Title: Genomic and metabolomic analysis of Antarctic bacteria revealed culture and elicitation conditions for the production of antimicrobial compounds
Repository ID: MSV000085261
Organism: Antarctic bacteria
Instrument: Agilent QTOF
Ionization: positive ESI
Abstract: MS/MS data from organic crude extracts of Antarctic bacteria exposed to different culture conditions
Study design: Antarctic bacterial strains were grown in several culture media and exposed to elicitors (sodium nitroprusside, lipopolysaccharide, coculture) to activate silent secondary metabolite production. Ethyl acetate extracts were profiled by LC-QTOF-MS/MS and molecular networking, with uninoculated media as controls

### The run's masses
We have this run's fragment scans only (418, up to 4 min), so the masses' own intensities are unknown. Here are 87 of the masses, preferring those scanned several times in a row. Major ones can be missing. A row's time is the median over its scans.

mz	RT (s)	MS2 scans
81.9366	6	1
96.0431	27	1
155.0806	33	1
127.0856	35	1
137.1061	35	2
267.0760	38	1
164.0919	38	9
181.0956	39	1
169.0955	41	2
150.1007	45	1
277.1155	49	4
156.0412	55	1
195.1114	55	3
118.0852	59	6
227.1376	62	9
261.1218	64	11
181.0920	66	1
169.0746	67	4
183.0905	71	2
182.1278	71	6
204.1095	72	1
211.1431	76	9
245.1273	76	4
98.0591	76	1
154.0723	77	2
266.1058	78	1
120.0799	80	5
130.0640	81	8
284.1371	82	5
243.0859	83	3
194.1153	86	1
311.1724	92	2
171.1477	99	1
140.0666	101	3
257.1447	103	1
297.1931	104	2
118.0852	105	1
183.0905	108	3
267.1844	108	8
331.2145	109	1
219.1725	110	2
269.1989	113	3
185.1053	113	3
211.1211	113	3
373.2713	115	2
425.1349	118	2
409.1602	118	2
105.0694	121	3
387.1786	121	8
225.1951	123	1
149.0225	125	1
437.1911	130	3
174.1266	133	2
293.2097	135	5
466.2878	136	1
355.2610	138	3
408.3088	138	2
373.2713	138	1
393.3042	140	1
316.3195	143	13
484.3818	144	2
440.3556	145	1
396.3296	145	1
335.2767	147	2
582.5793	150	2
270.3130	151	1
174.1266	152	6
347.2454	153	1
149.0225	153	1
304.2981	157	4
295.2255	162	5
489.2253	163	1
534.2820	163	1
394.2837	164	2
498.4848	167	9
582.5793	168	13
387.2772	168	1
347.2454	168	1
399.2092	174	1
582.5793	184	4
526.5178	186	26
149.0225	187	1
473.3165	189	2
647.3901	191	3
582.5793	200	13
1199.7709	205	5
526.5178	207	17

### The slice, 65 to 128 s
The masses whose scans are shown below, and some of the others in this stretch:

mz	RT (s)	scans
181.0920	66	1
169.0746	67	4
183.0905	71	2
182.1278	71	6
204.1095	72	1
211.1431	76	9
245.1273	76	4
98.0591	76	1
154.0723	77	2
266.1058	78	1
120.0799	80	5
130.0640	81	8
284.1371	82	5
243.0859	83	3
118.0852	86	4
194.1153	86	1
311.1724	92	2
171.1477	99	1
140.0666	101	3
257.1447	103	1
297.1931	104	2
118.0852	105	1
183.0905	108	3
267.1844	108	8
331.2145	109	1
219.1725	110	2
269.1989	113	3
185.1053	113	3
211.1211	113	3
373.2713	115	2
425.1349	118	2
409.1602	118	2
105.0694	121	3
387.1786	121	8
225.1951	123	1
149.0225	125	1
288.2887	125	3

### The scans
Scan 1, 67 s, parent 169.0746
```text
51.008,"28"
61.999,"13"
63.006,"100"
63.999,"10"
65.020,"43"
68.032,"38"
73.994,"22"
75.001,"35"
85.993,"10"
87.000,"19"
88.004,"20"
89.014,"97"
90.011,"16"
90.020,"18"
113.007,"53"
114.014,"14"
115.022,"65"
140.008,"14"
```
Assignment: Ion formula C11H9N2+; adduct and structure open. A better scan would help confirm this. Much of the strong signal is not assigned to this ion.

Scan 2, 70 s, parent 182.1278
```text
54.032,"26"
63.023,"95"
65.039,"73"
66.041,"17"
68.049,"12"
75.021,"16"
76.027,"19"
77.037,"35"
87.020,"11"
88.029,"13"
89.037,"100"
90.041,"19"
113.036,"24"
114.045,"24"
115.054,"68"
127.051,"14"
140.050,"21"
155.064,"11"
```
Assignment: C9H16N3O+; most likely C9H15N3O as [M+H]+. No structure assigned. A better scan would help confirm this.

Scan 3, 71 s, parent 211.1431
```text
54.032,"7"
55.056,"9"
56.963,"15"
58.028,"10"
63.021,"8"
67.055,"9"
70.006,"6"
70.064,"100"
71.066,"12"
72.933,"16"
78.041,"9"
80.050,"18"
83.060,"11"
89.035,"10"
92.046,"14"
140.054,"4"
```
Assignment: C11H19N2O2+; most likely C11H18N2O2 as [M+H]+. No structure assigned.

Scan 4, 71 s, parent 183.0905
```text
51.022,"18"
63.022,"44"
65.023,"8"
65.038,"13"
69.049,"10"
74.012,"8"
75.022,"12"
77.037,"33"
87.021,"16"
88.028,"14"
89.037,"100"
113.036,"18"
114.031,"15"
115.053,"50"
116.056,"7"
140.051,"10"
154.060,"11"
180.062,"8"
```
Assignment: Peaks explained: 115.053 C9H7+, 89.037 C7H5+, 63.022 C5H3+. [M+H]+ of C12H10N2; best candidate, uncertain: Harman, Cc1nccc2c1[nH]c1ccccc12.
Possible structures for C12H10N2 [M+H]+ (probability): 0.52 Harman, Cc1nccc2c1[nH]c1ccccc12; 0.03 Marinoquinoline A, Cc1nc2ccccc2c2cc[nH]c12; 0.45 something else

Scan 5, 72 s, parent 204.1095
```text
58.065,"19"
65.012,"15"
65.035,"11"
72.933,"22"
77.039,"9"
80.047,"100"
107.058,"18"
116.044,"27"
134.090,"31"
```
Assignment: Elutes with scan 2, and the two masses fit one molecule, C9H15N3O, as [M+H]+ there and [M+Na]+ here. The ion is then C9H15N3NaO+.

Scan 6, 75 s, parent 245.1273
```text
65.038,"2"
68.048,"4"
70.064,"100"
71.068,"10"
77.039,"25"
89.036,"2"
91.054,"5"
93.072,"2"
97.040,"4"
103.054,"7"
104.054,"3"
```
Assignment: Assigned ions: 77.039 C6H5+, 70.064 C4H8N+. [M+H]+ of C14H16N2O2; probably cyclo(L-Phe-D-Pro), O=C1NC(Cc2ccccc2)C(=O)N2CCCC12 or a near isomer.

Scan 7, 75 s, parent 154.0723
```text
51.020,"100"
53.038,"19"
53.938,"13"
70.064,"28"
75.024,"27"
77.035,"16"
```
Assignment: Ion formula probably C5H8N5O+. Another ion of the same compound would help confirm this. Much of the strong signal is not assigned to this ion.

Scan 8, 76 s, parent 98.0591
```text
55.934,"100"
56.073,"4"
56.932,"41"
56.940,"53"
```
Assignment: Reads as inorganic or metal-containing ion. A better scan would help confirm this.

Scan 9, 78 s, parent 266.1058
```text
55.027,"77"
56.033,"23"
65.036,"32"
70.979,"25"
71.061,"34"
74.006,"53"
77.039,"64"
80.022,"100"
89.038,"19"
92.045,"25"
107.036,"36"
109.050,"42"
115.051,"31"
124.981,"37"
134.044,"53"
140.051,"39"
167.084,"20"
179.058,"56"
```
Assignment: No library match. No confident formula. Small ions: 77.039 C6H5+, 71.061 C3H7N2+.

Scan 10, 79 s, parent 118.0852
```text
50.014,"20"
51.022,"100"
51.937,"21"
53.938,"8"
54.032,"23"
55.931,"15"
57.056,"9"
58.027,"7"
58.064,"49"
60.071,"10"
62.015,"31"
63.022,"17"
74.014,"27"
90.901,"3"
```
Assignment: Fragment formulas: 58.064 C3H8N+, 51.022 C4H3+. Ion formula probably C5H12NO2+.

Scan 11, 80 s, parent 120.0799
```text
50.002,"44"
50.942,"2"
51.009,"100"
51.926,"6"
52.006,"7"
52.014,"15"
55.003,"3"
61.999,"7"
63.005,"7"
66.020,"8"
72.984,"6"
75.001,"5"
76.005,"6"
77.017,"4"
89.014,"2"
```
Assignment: Ion formula C8H10N+; adduct and structure open. A better scan would help confirm this.

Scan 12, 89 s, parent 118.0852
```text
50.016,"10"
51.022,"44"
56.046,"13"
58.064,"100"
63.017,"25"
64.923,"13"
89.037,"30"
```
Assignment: Fragment formulas: 58.064 C3H8N+, 51.022 C4H3+. Ion formula C5H12NO2+; adduct and structure open.

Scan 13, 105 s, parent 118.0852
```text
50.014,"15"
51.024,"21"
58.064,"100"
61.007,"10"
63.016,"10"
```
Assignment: Ion formula C5H12NO2+; adduct and structure open.

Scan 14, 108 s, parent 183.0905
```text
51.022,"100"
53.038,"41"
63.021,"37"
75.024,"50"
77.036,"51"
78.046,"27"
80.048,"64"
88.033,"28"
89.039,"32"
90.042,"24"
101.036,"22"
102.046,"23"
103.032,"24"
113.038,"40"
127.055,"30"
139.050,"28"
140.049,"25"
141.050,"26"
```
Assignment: C12H11N2+; most likely C12H10N2 as [M+H]+. No structure assigned.
Possible structures for C12H10N2 [M+H]+ (probability): 0.25 5,10-dihydrophenazine, c1ccc2c(c1)Nc1ccccc1N2; 0.04 4-N-phenylcyclohexa-2,5-diene-1,4-diimine, N=C1C=CC(=Nc2ccccc2)C=C1; 0.04 9H-carbazol-3-amine, Nc1ccc2[nH]c3ccccc3c2c1; 0.67 something else

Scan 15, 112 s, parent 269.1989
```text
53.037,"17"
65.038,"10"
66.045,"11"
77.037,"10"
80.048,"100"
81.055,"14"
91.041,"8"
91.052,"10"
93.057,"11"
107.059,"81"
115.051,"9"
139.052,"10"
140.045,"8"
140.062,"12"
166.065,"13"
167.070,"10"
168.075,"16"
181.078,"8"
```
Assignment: Fragments: 107.059 C6H7N2+, 80.048 C5H6N+, 77.037 C6H5+, 65.038 C5H5+, 53.037 C4H5+. Likely 6PPD, CC(C)CC(C)Nc1ccc(Nc2ccccc2)cc1 (C18H24N2, [M+H]+). Likely class: Organonitrogen compounds.
Possible structures for C18H24N2 [M+H]+ (probability): 0.86 6PPD, CC(C)CC(C)Nc1ccc(Nc2ccccc2)cc1; 0.04 4-N-hexan-2-yl-1-N-phenylbenzene-1,4-diamine, CCCCC(C)Nc1ccc(Nc2ccccc2)cc1; 0.10 something else

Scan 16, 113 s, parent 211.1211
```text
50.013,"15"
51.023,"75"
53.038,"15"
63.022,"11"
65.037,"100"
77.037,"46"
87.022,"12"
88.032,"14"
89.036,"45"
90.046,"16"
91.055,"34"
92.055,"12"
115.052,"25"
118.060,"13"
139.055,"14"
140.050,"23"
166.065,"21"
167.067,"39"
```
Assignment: Assigned ions: 140.050 C10H6N+, 91.055 C7H7+, 77.037 C6H5+, 51.023 C4H3+. C14H15N2+; most likely C14H14N2 as [M+H]+. No structure assigned.
Possible structures for C14H14N2 [M+H]+ (probability): 0.07 N,N-diphenylaziridin-1-amine, c1ccc(N(c2ccccc2)N2CC2)cc1; 0.05 2-ethenyl-1,1-diphenylhydrazine, C=CNN(c1ccccc1)c1ccccc1; 0.88 something else

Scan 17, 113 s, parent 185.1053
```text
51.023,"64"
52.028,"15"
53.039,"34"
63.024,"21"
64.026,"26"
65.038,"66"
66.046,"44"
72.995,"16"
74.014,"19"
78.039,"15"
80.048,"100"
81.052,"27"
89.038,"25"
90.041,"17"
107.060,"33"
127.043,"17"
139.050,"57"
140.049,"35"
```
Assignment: Assigned ions: 80.048 C5H6N+, 65.038 C5H5+. C12H13N2+; most likely C12H12N2 as [M+H]+. No structure assigned.

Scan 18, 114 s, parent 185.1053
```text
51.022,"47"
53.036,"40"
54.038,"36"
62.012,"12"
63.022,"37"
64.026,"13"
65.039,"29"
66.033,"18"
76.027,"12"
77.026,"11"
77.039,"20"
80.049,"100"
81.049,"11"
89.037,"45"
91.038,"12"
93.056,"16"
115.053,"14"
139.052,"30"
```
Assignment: Assigned product ions: 80.049 C5H6N+, 51.022 C4H3+. C12H13N2+; most likely C12H12N2 as [M+H]+. No structure assigned.
Possible structures for C12H12N2 [M+H]+ (probability): 0.21 N-Phenyl-1,4-benzenediamine, Nc1ccc(Nc2ccccc2)cc1; 0.04 2-N-phenylbenzene-1,2-diamine, Nc1ccccc1Nc1ccccc1; 0.75 something else

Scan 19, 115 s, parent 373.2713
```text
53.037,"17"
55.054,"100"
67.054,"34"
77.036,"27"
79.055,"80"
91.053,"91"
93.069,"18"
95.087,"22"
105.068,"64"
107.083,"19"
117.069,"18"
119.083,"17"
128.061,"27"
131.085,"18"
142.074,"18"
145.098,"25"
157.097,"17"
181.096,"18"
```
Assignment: Peaks explained: 91.053 C7H7+, 79.055 C6H7+, 55.054 C4H7+. C24H37O3+; most likely C24H36O3 as [M+H]+. No structure assigned.

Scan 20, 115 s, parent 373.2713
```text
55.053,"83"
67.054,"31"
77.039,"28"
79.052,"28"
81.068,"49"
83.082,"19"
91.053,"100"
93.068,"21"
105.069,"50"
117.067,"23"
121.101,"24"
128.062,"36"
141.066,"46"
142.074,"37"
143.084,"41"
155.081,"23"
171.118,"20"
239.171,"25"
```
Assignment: C24H37O3+; most likely C24H36O3 as [M+H]+. No structure assigned. Likely class: Steroids and steroid derivatives.

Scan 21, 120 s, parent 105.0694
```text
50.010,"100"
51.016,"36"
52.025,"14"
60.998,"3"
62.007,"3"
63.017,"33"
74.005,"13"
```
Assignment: Ion formula C8H9+; adduct and structure open. Much of the strong signal is not assigned to this ion.

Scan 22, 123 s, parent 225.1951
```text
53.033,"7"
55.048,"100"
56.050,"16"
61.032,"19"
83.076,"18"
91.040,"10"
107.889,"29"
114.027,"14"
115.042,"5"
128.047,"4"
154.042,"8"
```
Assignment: Ion formula C13H25N2O+; adduct and structure open. A better scan would help confirm this. Much of the strong signal is not assigned to this ion.

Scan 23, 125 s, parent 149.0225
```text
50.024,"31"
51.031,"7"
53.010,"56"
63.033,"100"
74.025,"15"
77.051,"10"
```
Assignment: Ion formula probably C8H5O3+. Much of the strong signal is not assigned to this ion.

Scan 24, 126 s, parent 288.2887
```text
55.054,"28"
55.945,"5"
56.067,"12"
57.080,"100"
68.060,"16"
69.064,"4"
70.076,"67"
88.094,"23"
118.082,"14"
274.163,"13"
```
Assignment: Ion formula C17H38NO2+; adduct and structure open. A better scan would help confirm this. Much of the strong signal is not assigned to this ion.

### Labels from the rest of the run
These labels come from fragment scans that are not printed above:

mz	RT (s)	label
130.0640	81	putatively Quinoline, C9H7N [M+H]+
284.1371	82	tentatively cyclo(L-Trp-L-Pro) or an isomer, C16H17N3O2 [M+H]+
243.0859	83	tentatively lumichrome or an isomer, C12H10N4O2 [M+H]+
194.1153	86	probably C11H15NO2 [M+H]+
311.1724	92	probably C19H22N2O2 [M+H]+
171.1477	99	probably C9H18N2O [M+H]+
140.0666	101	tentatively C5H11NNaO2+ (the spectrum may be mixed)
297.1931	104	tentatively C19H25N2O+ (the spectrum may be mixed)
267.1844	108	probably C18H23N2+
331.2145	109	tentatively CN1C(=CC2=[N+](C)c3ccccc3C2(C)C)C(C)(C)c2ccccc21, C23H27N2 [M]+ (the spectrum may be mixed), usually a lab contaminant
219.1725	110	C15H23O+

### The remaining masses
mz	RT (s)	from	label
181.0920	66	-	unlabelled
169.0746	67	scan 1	probably C11H9N2+ (the spectrum may be mixed)
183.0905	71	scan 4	tentatively Harman, C12H10N2 [M+H]+
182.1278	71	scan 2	probably C9H15N3O [M+H]+
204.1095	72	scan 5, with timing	probably [M+Na]+ of the molecule that gives 182.1278 (C9H15N3O)
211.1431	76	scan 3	probably C11H18N2O2 [M+H]+
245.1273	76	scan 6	likely cyclo(L-Phe-D-Pro) or an isomer, C14H16N2O2 [M+H]+
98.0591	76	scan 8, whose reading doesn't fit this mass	unlabelled
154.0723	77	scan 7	tentatively C5H8N5O+ (the spectrum may be mixed)
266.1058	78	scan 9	unlabelled
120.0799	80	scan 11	probably C8H10N+
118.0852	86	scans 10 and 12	tentatively C5H12NO2+
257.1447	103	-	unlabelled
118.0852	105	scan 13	C5H12NO2+
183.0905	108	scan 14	probably C12H10N2 [M+H]+
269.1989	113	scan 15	likely 6PPD, C18H24N2 [M+H]+, usually a lab contaminant
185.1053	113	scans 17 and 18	probably C12H12N2 [M+H]+
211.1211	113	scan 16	probably C14H14N2 [M+H]+
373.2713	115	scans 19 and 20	probably C24H36O3 [M+H]+
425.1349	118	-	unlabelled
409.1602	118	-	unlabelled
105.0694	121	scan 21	probably C8H9+ (the spectrum may be mixed)
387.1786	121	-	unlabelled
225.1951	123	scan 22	probably C13H25N2O+ (the spectrum may be mixed)
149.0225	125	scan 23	tentatively C8H5O3+ (the spectrum may be mixed)
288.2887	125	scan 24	probably C17H38NO2+ (the spectrum may be mixed)

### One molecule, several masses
- At 71 s, 2 masses probably come from one molecule, C9H15N3O: 182.1278 [M+H]+ and 204.1095 [M+Na]+.